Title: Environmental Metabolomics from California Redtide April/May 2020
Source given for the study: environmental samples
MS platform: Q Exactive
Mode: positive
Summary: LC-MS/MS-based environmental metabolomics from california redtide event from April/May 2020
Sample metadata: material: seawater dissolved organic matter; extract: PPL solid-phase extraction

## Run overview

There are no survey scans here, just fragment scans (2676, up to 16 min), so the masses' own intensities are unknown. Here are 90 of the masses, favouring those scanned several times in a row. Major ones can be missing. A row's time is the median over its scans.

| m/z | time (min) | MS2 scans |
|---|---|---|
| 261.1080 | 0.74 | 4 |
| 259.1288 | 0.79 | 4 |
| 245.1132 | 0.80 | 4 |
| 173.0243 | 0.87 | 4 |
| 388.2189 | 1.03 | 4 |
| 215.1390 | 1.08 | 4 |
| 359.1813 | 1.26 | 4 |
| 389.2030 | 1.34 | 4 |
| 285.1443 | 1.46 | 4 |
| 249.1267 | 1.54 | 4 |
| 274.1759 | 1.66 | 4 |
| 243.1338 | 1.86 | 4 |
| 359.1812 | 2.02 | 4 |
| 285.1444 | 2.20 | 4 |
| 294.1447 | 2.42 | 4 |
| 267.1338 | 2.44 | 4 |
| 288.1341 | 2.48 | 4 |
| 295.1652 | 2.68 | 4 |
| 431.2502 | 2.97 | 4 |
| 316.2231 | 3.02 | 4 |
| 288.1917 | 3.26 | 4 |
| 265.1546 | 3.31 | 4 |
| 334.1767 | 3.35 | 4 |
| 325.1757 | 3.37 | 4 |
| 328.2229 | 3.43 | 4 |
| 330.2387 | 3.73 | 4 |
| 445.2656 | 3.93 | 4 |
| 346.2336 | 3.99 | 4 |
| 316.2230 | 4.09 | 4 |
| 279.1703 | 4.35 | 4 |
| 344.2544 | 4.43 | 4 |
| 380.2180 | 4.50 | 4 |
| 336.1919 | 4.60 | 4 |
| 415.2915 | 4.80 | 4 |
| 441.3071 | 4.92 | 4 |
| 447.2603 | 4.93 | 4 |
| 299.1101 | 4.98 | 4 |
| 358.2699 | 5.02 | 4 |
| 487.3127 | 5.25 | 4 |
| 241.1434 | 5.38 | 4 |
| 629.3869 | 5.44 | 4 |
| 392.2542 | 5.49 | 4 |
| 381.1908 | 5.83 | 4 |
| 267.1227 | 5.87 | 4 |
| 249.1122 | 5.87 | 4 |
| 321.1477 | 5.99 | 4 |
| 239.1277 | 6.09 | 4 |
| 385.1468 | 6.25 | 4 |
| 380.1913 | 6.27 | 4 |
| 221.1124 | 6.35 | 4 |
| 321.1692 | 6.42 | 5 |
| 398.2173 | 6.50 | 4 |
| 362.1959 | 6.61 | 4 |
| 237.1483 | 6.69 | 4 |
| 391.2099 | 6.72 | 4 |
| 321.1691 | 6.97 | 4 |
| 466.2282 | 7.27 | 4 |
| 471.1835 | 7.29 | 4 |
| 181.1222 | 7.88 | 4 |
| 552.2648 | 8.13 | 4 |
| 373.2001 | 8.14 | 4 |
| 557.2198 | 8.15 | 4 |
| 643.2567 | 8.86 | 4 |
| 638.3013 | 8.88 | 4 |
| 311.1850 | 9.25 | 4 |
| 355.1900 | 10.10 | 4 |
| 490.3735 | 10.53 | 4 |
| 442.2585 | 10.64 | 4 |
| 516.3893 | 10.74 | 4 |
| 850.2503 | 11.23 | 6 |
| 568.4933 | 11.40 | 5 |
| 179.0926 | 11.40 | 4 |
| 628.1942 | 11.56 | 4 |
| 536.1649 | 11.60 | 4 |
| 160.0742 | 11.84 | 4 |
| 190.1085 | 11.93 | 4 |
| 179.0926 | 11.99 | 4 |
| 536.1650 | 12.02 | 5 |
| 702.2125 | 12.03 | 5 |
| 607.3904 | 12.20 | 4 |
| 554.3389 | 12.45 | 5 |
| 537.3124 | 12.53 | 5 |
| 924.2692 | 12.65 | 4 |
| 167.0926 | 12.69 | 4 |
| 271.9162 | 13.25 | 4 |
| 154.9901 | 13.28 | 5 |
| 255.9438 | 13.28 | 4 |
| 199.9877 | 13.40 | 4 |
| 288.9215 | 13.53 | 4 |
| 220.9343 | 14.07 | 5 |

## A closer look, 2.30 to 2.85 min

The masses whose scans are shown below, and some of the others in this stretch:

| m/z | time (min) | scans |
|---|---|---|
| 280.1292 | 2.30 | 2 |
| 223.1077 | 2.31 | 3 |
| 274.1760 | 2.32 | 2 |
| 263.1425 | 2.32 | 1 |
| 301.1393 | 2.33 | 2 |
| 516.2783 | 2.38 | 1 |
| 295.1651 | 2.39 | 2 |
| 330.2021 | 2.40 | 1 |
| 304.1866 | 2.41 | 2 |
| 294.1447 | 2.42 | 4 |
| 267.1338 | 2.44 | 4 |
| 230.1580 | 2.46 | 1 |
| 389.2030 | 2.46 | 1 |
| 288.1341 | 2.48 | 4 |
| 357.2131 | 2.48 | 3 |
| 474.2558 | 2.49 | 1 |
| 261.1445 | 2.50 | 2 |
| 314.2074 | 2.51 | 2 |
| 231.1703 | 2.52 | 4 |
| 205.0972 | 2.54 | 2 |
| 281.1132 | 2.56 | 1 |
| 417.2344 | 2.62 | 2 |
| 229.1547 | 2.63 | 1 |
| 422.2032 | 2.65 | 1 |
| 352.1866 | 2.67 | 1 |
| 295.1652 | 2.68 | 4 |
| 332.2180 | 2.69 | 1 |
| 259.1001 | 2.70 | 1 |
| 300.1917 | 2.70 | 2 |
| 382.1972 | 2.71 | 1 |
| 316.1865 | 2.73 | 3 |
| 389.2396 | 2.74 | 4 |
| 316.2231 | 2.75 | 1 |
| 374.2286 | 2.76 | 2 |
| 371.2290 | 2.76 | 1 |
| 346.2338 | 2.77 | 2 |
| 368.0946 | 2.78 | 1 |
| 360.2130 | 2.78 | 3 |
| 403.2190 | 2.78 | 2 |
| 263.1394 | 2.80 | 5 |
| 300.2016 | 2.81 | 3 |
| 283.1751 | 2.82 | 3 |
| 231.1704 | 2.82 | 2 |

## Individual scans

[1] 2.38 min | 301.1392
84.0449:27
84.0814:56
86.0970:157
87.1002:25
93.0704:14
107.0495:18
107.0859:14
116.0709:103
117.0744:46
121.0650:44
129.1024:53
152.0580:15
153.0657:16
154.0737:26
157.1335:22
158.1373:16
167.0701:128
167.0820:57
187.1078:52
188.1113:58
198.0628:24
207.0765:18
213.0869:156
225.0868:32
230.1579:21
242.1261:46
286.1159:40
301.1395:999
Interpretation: Tentative composition C13H21N2O6+. The call may need more than this one scan. (p = 0.64).
Fragment ions: 84.0449 C4H6NO+; 84.0814 C5H10N+; 86.0970 C5H12N+; 93.0704 C7H9+; 107.0495 C7H7O+ (loss of C6H14N2O5); 107.0859 C8H11+ (loss of C5H10N2O6); 116.0709 C5H10NO2+ (loss of C8H11NO4); 121.0650 C8H9O+ (loss of C5H12N2O5); 129.1024 C6H13N2O+ (loss of C7H8O5); 153.0657 C7H9N2O2+ (loss of C6H12O4); 154.0737 C7H10N2O2+•; 157.1335 C8H17N2O+ (loss of C5H4O5); 167.0701 C9H11O3+ (loss of C4H10N2O3); 167.0820 C8H11N2O2+ (loss of C5H10O4); 187.1078 C8H15N2O3+ (loss of C5H6O3); 207.0765 C10H11N2O3+; 213.0869 C9H13N2O4+ (loss of C4H8O2); 225.0868 C10H13N2O4+ (loss of C3H8O2); 242.1261 C11H18N2O4+•; 286.1159 C12H18N2O6+•; 301.1395 precursor

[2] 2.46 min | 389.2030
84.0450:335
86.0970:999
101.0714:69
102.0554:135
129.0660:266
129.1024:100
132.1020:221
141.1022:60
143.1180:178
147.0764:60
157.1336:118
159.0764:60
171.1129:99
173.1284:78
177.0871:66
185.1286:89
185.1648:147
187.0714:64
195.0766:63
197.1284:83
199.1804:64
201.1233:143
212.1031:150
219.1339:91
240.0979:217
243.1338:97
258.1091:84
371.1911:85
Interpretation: C16H29N4O7+; most likely C16H28N4O7 as [M+H]+. No structure assigned. This scan alone may not settle the call. (p = 0.90).
Fragment ions: 84.0450 C4H6NO+; 86.0970 C5H12N+; 101.0714 C4H9N2O+; 102.0554 C4H8NO2+; 129.0660 C5H9N2O2+; 129.1024 C6H13N2O+; 132.1020 C6H14NO2+; 141.1022 C7H13N2O+; 143.1180 C7H15N2O+; 147.0764 C5H11N2O3+; 157.1336 C8H17N2O+; 159.0764 C6H11N2O3+; 171.1129 C8H15N2O2+; 173.1284 C8H17N2O2+; 177.0871 C6H13N2O4+; 185.1286 C9H17N2O2+; 185.1648 C10H21N2O+; 187.0714 C7H11N2O4+; 195.0766 C9H11N2O3+ (loss of C7H18N2O4); 197.1284 C10H17N2O2+ (loss of C6H12N2O5); 199.1804 C11H23N2O+ (loss of C5H6N2O6); 201.1233 C9H17N2O3+ (loss of C7H12N2O4); 212.1031 C9H14N3O3+ (loss of C7H15NO4); 219.1339 C9H19N2O4+ (loss of C7H10N2O3); 240.0979 C10H14N3O4+ (loss of C6H15NO3); 243.1338 C11H19N2O4+ (loss of C5H10N2O3); 258.1091 C10H16N3O5+ (loss of C6H13NO2)

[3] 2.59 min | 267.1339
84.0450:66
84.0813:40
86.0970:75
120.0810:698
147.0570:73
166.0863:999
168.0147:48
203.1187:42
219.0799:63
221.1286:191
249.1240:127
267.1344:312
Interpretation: Likely H-Thr-Phe-OH, CC(O)C(N)C(=O)NC(Cc1ccccc1)C(=O)O or a close isomer (C13H18N2O4, [M+H]+). (p = 0.84). Class: Carboxylic acids and derivatives.
Fragment ions: 84.0450 C4H6NO+ (loss of C9H13NO3); 84.0813 C5H10N+ (loss of C8H9NO4); 86.0970 C5H12N+ (loss of C8H7NO4); 120.0810 C8H10N+ (loss of C5H9NO4); 166.0863 C9H12NO2+ (loss of C4H7NO2); 203.1187 C12H15N2O+ (loss of CH2O2 + H2O); 221.1286 C12H17N2O2+ (loss of CH2O2); 249.1240 C13H17N2O3+ (loss of H2O); 267.1344 precursor

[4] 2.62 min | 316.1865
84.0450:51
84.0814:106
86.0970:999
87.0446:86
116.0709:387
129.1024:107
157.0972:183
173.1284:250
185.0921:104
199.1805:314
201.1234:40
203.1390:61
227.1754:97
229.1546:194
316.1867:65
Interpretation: C14H26N3O5+; most likely C14H25N3O5 as [M+H]+. No structure assigned. (p = 0.95). Class: Carboxylic acids and derivatives.
Fragment ions: 84.0450 C4H6NO+; 84.0814 C5H10N+; 86.0970 C5H12N+; 87.0446 C4H7O2+; 116.0709 C5H10NO2+; 129.1024 C6H13N2O+ (loss of C8H13NO4); 157.0972 C7H13N2O2+ (loss of C7H13NO3); 173.1284 C8H17N2O2+ (loss of C6H9NO3); 185.0921 C8H13N2O3+ (loss of C6H13NO2); 199.1805 C11H23N2O+ (loss of C3H3NO4); 201.1234 C9H17N2O3+ (loss of C5H9NO2); 203.1390 C9H19N2O3+ (loss of C5H7NO2); 227.1754 C12H23N2O2+ (loss of C2H3NO3); 229.1546 C11H21N2O3+ (loss of C3H5NO2); 316.1867 precursor
Candidates for C14H25N3O5 [M+H]+, with the chance of each: Ser-Ile-Pro, CCC(C)C(NC(=O)C(N)CO)C(=O)N1CCCC1C(=O)O 17%; Ser-Leu-Pro, CC(C)CC(NC(=O)C(N)CO)C(=O)N1CCCC1C(=O)O 5%; Ile-Ser-Pro, CCC(C)C(N)C(=O)NC(CO)C(=O)N1CCCC1C(=O)O 5%; none of these 73%

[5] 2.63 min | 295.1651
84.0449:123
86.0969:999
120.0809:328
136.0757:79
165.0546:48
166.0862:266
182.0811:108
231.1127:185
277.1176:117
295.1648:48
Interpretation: Tentatively H-Leu-Tyr-OH, CC(C)CC(N)C(=O)NC(Cc1ccc(O)cc1)C(=O)O or a related isomer (C15H22N2O4, [M+H]+). (p = 0.56). Class: Carboxylic acids and derivatives.
Fragment ions: 84.0449 C4H6NO+; 86.0969 C5H12N+; 120.0809 C8H10N+ (loss of C7H13NO4); 136.0757 C8H10NO+ (loss of C7H13NO3); 165.0546 C9H9O3+ (loss of C6H14N2O); 166.0862 C9H12NO2+ (loss of C6H11NO2); 182.0811 C9H12NO3+ (loss of C6H11NO); 231.1127 C13H15N2O2+; 295.1648 precursor

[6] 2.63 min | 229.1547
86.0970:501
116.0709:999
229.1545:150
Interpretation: Tentatively H-Ile-Pro-OH, CCC(C)C(N)C(=O)N1CCCC1C(=O)O or a related isomer (C11H20N2O3, [M+H]+). (p = 0.51). Class: Carboxylic acids and derivatives.
Fragment ions: 86.0970 C5H12N+ (loss of C6H9NO3); 116.0709 C5H10NO2+ (loss of C6H11NO); 229.1545 precursor
Candidates for C11H20N2O3 [M+H]+, with the chance of each: H-Ile-Pro-OH, CCC(C)C(N)C(=O)N1CCCC1C(=O)O 18%; Leucylproline, CC(C)CC(N)C(=O)N1CCCC1C(=O)O 14%; none of these 68%

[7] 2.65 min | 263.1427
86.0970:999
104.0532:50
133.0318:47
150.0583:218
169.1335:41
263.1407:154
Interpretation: Likely Leu-met, CSCCC(NC(=O)C(N)CC(C)C)C(=O)O or a close isomer (C11H22N2O3S, [M+H]+). (p = 0.75). Class: Carboxylic acids and derivatives.
Fragment ions: 86.0970 C5H12N+ (loss of C6H11NO3S); 104.0532 C4H10NS+ (loss of C7H13NO3); 133.0318 C5H9O2S+ (loss of C6H14N2O); 150.0583 C5H12NO2S+ (loss of C6H11NO); 169.1335 C9H17N2O+ (loss of C2H6O2S); 263.1407 precursor
Candidates for C11H22N2O3S [M+H]+, with the chance of each: Leu-met, CSCCC(NC(=O)C(N)CC(C)C)C(=O)O 25%; H-Ile-Met-OH, CCC(C)C(N)C(=O)NC(CCSC)C(=O)O 7%; none of these 68%

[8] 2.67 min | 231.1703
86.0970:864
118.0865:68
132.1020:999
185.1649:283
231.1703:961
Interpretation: C11H23N2O3+; most likely C11H22N2O3 as [M+H]+. No structure assigned. (p = 0.99). Class: Carboxylic acids and derivatives.
Fragment ions: 86.0970 C5H12N+ (loss of C6H11NO3); 118.0865 C5H12NO2+ (loss of C6H11NO); 132.1020 C6H14NO2+ (loss of C5H9NO); 185.1649 C10H21N2O+ (loss of CH2O2); 231.1703 precursor
Candidates for C11H22N2O3 [M+H]+, with the chance of each: Valylleucine, CC(C)CC(NC(=O)C(N)C(C)C)C(=O)O 25%; ValylIsoleucine, CCC(C)C(NC(=O)C(N)C(C)C)C(=O)O 11%; Leucylvaline, CC(C)CC(N)C(=O)NC(C(=O)O)C(C)C 4%; none of these 60%

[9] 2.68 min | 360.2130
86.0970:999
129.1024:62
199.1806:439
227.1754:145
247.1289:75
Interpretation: C16H30N3O6+; most likely C16H29N3O6 as [M+H]+. No structure assigned. (p = 0.99).
Fragment ions: 86.0970 C5H12N+; 129.1024 C6H13N2O+; 199.1806 C11H23N2O+ (loss of C5H7NO5); 227.1754 C12H23N2O2+ (loss of C4H7NO4); 247.1289 C10H19N2O5+ (loss of C6H11NO)
Candidates for C16H29N3O6 [M+H]+, with the chance of each: Ile-Ile-Asp, CCC(C)C(N)C(=O)NC(C(=O)NC(CC(=O)O)C(=O)O)C(C)CC 11%; Ile-Leu-Asp, CCC(C)C(N)C(=O)NC(CC(C)C)C(=O)NC(CC(=O)O)C(=O)O 9%; Leu-Ile-Asp, CCC(C)C(NC(=O)C(N)CC(C)C)C(=O)NC(CC(=O)O)C(=O)O 8%; Leu-Leu-Asp, CC(C)CC(N)C(=O)NC(CC(C)C)C(=O)NC(CC(=O)O)C(=O)O 6%; none of these 66%

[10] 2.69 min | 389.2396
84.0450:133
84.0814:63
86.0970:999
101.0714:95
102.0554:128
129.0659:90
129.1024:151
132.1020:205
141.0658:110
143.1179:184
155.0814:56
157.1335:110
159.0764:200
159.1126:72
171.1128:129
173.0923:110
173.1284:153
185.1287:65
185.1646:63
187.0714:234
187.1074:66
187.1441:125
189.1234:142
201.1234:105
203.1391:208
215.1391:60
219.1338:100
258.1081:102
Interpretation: C17H33N4O6+; most likely C17H32N4O6 as [M+H]+. No structure assigned. (p = 0.78).
Fragment ions: 84.0450 C4H6NO+; 84.0814 C5H10N+; 86.0970 C5H12N+; 101.0714 C4H9N2O+; 102.0554 C4H8NO2+; 129.0659 C5H9N2O2+; 129.1024 C6H13N2O+; 132.1020 C6H14NO2+; 141.0658 C6H9N2O2+; 143.1179 C7H15N2O+; 155.0814 C7H11N2O2+; 157.1335 C8H17N2O+; 159.0764 C6H11N2O3+; 159.1126 C7H15N2O2+; 171.1128 C8H15N2O2+; 173.0923 C7H13N2O3+; 173.1284 C8H17N2O2+; 185.1287 C9H17N2O2+; 185.1646 C10H21N2O+; 187.0714 C7H11N2O4+; 187.1074 C8H15N2O3+; 187.1441 C9H19N2O2+; 189.1234 C8H17N2O3+; 201.1234 C9H17N2O3+ (loss of C8H16N2O3); 203.1391 C9H19N2O3+ (loss of C8H14N2O3); 215.1391 C10H19N2O3+ (loss of C7H14N2O3); 219.1338 C9H19N2O4+ (loss of C8H14N2O2); 258.1081 C10H16N3O5+ (loss of C7H17NO)

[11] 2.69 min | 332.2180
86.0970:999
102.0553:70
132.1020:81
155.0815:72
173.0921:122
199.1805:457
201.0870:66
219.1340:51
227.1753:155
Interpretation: C15H30N3O5+; most likely C15H29N3O5 as [M+H]+. No structure assigned. (p = 0.96). Class: Polypeptides.
Fragment ions: 86.0970 C5H12N+; 102.0553 C4H8NO2+; 132.1020 C6H14NO2+; 155.0815 C7H11N2O2+ (loss of C8H19NO3); 173.0921 C7H13N2O3+ (loss of C8H17NO2); 199.1805 C11H23N2O+ (loss of C4H7NO4); 201.0870 C8H13N2O4+ (loss of C7H17NO); 219.1340 C9H19N2O4+ (loss of C6H11NO); 227.1753 C12H23N2O2+ (loss of C3H7NO3)
Candidates for C15H29N3O5 [M+H]+, with the chance of each: Ile-Ile-Ser, CCC(C)C(N)C(=O)NC(C(=O)NC(CO)C(=O)O)C(C)CC 9%; Ile-Leu-Ser, CCC(C)C(N)C(=O)NC(CC(C)C)C(=O)NC(CO)C(=O)O 8%; Leu-Ile-Ser, CCC(C)C(NC(=O)C(N)CC(C)C)C(=O)NC(CO)C(=O)O 7%; Leu-Leu-Ser, CC(C)CC(N)C(=O)NC(CC(C)C)C(=O)NC(CO)C(=O)O 5%; none of these 71%

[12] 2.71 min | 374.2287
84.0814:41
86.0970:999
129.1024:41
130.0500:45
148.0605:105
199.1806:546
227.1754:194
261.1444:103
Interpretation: Tentatively Ile-Ile-Glu, CCC(C)C(N)C(=O)NC(C(=O)NC(CCC(=O)O)C(=O)O)C(C)CC or a related isomer (C17H31N3O6, [M+H]+). (p = 0.51).
Fragment ions: 84.0814 C5H10N+; 86.0970 C5H12N+; 129.1024 C6H13N2O+; 130.0500 C5H8NO3+; 148.0605 C5H10NO4+; 199.1806 C11H23N2O+ (loss of C6H9NO5); 227.1754 C12H23N2O2+ (loss of C5H9NO4); 261.1444 C11H21N2O5+ (loss of C6H11NO)
Candidates for C17H31N3O6 [M+H]+, with the chance of each: Ile-Ile-Glu, CCC(C)C(N)C(=O)NC(C(=O)NC(CCC(=O)O)C(=O)O)C(C)CC 17%; Leu-Leu-Glu, CC(C)CC(N)C(=O)NC(CC(C)C)C(=O)NC(CCC(=O)O)C(=O)O 10%; Ile-Leu-Glu, CCC(C)C(N)C(=O)NC(CC(C)C)C(=O)NC(CCC(=O)O)C(=O)O 7%; Leu-Ile-Glu, CCC(C)C(NC(=O)C(N)CC(C)C)C(=O)NC(CCC(=O)O)C(=O)O 5%; none of these 61%

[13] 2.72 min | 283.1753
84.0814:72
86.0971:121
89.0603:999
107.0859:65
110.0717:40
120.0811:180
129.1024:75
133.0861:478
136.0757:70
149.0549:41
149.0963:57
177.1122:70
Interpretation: Small ions: 136.0757 C8H10NO+, 133.0861 C6H13O3+, 129.1024 C6H13N2O+, 120.0811 C8H10N+, 89.0603 C4H9O2+, 86.0971 C5H12N+, 84.0814 C5H10N+. Commonly read as 133.0861 (polyethylene glycol unit), 120.0811 (phenylalanine immonium), 89.0603 (polyethylene glycol unit), though other structures fit.

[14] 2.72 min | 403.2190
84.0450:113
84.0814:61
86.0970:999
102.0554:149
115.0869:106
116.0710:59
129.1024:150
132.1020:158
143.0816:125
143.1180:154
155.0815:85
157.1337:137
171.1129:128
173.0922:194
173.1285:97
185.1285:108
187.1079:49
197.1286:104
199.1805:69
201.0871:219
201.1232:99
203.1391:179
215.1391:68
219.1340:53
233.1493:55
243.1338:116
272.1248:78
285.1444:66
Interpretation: C17H31N4O7+; most likely C17H30N4O7 as [M+H]+. No structure assigned. (p = 0.82).
Fragment ions: 84.0450 C4H6NO+; 84.0814 C5H10N+; 86.0970 C5H12N+; 102.0554 C4H8NO2+; 115.0869 C5H11N2O+; 116.0710 C5H10NO2+; 129.1024 C6H13N2O+; 132.1020 C6H14NO2+; 143.0816 C6H11N2O2+; 143.1180 C7H15N2O+; 155.0815 C7H11N2O2+; 157.1337 C8H17N2O+; 171.1129 C8H15N2O2+; 173.0922 C7H13N2O3+; 173.1285 C8H17N2O2+; 185.1285 C9H17N2O2+; 187.1079 C8H15N2O3+; 197.1286 C10H17N2O2+; 199.1805 C11H23N2O+; 201.0871 C8H13N2O4+; 201.1232 C9H17N2O3+; 203.1391 C9H19N2O3+; 215.1391 C10H19N2O3+ (loss of C7H12N2O4); 219.1340 C9H19N2O4+ (loss of C8H12N2O3); 233.1493 C10H21N2O4+ (loss of C7H10N2O3); 243.1338 C11H19N2O4+ (loss of C6H12N2O3); 272.1248 C11H18N3O5+ (loss of C6H13NO2); 285.1444 C13H21N2O5+ (loss of C4H10N2O2)

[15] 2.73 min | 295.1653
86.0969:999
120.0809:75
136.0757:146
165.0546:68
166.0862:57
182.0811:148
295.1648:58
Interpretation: Tentatively H-Leu-Tyr-OH, CC(C)CC(N)C(=O)NC(Cc1ccc(O)cc1)C(=O)O or a related isomer (C15H22N2O4, [M+H]+). (p = 0.56). Class: Carboxylic acids and derivatives.
Fragment ions: 86.0969 C5H12N+; 120.0809 C8H10N+ (loss of C7H13NO4); 136.0757 C8H10NO+ (loss of C7H13NO3); 165.0546 C9H9O3+ (loss of C6H14N2O); 166.0862 C9H12NO2+ (loss of C6H11NO2); 182.0811 C9H12NO3+ (loss of C6H11NO); 295.1648 precursor

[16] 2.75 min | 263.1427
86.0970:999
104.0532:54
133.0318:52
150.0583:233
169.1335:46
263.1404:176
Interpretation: C11H23N2O3S+; most likely C11H22N2O3S as [M+H]+. No structure assigned. (p = 0.92). Class: Carboxylic acids and derivatives.
Fragment ions: 86.0970 C5H12N+ (loss of C6H11NO3S); 104.0532 C4H10NS+ (loss of C7H13NO3); 133.0318 C5H9O2S+ (loss of C6H14N2O); 150.0583 C5H12NO2S+ (loss of C6H11NO); 169.1335 C9H17N2O+ (loss of C2H6O2S); 263.1404 precursor
Candidates for C11H22N2O3S [M+H]+, with the chance of each: Leu-met, CSCCC(NC(=O)C(N)CC(C)C)C(=O)O 17%; H-Ile-Met-OH, CCC(C)C(N)C(=O)NC(CCSC)C(=O)O 7%; none of these 76%

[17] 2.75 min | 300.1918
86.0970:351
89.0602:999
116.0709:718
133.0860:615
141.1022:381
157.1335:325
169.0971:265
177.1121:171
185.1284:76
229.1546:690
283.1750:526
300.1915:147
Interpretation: Tentative composition C14H26N3O4+. (p = 0.70).
Fragment ions: 86.0970 C5H12N+; 116.0709 C5H10NO2+ (loss of C9H16N2O2); 141.1022 C7H13N2O+ (loss of C7H13NO3); 157.1335 C8H17N2O+ (loss of C6H9NO3); 169.0971 C8H13N2O2+ (loss of C6H13NO2); 185.1284 C9H17N2O2+ (loss of C5H9NO2); 229.1546 C11H21N2O3+ (loss of C3H5NO); 300.1915 precursor

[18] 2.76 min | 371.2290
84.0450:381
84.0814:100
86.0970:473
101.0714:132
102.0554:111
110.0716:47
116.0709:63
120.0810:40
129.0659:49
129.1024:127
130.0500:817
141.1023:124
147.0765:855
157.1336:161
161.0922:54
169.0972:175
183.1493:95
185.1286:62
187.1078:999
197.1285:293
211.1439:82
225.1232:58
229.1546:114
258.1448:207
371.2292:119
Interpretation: Comes out with scan 10, and together they fit one molecule, C17H32N4O6, as [M+H]+ there and [M+H-H2O]+ here. The ion is then C17H31N4O5+.
Fragment ions: 84.0450 C4H6NO+; 84.0814 C5H10N+; 86.0970 C5H12N+; 101.0714 C4H9N2O+; 102.0554 C4H8NO2+; 110.0716 C5H8N3+; 116.0709 C5H10NO2+; 120.0810 C8H10N+; 129.0659 C5H9N2O2+; 129.1024 C6H13N2O+; 130.0500 C5H8NO3+; 141.1023 C7H13N2O+; 147.0765 C5H11N2O3+; 157.1336 C8H17N2O+; 161.0922 C6H13N2O3+; 169.0972 C8H13N2O2+; 183.1493 C10H19N2O+ (loss of C7H12N2O4); 185.1286 C9H17N2O2+ (loss of C8H14N2O3); 187.1078 C8H15N2O3+ (loss of C9H16N2O2); 197.1285 C10H17N2O2+ (loss of C7H14N2O3); 211.1439 C11H19N2O2+ (loss of C6H12N2O3); 225.1232 C11H17N2O3+ (loss of C6H14N2O2); 229.1546 C11H21N2O3+ (loss of C6H10N2O2); 258.1448 C11H20N3O4+ (loss of C6H11NO); 371.2292 precursor

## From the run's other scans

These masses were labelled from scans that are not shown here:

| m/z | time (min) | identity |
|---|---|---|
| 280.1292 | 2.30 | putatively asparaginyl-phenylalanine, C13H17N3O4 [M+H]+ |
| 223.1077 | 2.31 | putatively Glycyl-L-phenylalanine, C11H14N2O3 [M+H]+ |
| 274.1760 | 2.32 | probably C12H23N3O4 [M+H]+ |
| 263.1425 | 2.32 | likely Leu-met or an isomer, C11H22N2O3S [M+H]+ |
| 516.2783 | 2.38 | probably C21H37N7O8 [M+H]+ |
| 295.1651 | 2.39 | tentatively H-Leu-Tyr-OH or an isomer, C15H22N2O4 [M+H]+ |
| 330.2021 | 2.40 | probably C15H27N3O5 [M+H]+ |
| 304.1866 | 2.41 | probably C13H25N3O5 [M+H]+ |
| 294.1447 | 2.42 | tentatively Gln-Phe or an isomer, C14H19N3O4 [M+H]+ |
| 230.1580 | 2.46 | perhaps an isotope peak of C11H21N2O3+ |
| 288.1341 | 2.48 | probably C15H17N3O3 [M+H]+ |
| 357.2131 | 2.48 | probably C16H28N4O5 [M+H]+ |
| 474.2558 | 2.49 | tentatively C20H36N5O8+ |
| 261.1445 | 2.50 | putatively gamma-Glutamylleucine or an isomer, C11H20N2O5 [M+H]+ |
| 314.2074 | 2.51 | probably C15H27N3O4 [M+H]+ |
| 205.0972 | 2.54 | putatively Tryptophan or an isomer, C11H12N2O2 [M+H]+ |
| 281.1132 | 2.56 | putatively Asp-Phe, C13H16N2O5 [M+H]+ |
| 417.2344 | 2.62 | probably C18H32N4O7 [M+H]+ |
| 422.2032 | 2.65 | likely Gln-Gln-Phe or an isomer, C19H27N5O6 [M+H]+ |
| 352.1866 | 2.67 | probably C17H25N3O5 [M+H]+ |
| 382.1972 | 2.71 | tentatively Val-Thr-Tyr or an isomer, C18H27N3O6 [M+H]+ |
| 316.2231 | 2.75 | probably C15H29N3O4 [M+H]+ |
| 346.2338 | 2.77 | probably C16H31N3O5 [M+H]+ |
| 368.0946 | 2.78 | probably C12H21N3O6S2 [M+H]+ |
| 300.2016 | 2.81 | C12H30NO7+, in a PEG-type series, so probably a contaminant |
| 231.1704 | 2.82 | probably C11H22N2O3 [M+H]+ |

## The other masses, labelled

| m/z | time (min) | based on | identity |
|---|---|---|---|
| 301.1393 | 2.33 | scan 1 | tentatively C13H21N2O6+ |
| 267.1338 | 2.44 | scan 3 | likely H-Thr-Phe-OH or an isomer, C13H18N2O4 [M+H]+ |
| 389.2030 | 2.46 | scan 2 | probably C16H28N4O7 [M+H]+ |
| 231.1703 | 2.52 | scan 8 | probably C11H22N2O3 [M+H]+ |
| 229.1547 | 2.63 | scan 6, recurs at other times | tentatively H-Ile-Pro-OH or an isomer, C11H20N2O3 [M+H]+ (perhaps background, or a peak's tail) |
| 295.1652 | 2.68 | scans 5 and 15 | tentatively H-Leu-Tyr-OH or an isomer, C15H22N2O4 [M+H]+ |
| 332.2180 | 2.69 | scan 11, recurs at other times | probably C15H29N3O5 [M+H]+ (perhaps background, or a peak's tail) |
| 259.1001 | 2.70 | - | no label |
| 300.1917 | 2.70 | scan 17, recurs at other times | tentatively C14H26N3O4+ (perhaps background, or a peak's tail) |
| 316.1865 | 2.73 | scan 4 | probably C14H25N3O5 [M+H]+ |
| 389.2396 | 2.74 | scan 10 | probably C17H32N4O6 [M+H]+ |
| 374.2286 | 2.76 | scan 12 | tentatively Ile-Ile-Glu or an isomer, C17H31N3O6 [M+H]+ |
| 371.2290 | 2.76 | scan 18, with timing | probably [M+H-H2O]+ of the molecule that gives 389.2396 (C17H32N4O6) |
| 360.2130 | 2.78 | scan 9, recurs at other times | probably C16H29N3O6 [M+H]+ (perhaps background, or a peak's tail) |
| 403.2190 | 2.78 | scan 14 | probably C17H30N4O7 [M+H]+ |
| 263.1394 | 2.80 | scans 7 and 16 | likely Leu-met or an isomer, C11H22N2O3S [M+H]+ |
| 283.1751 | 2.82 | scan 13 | no label |

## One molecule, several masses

- At 2.74 min, 2 masses probably come from one molecule, C17H32N4O6: 389.2396 [M+H]+ and 371.2290 [M+H-H2O]+.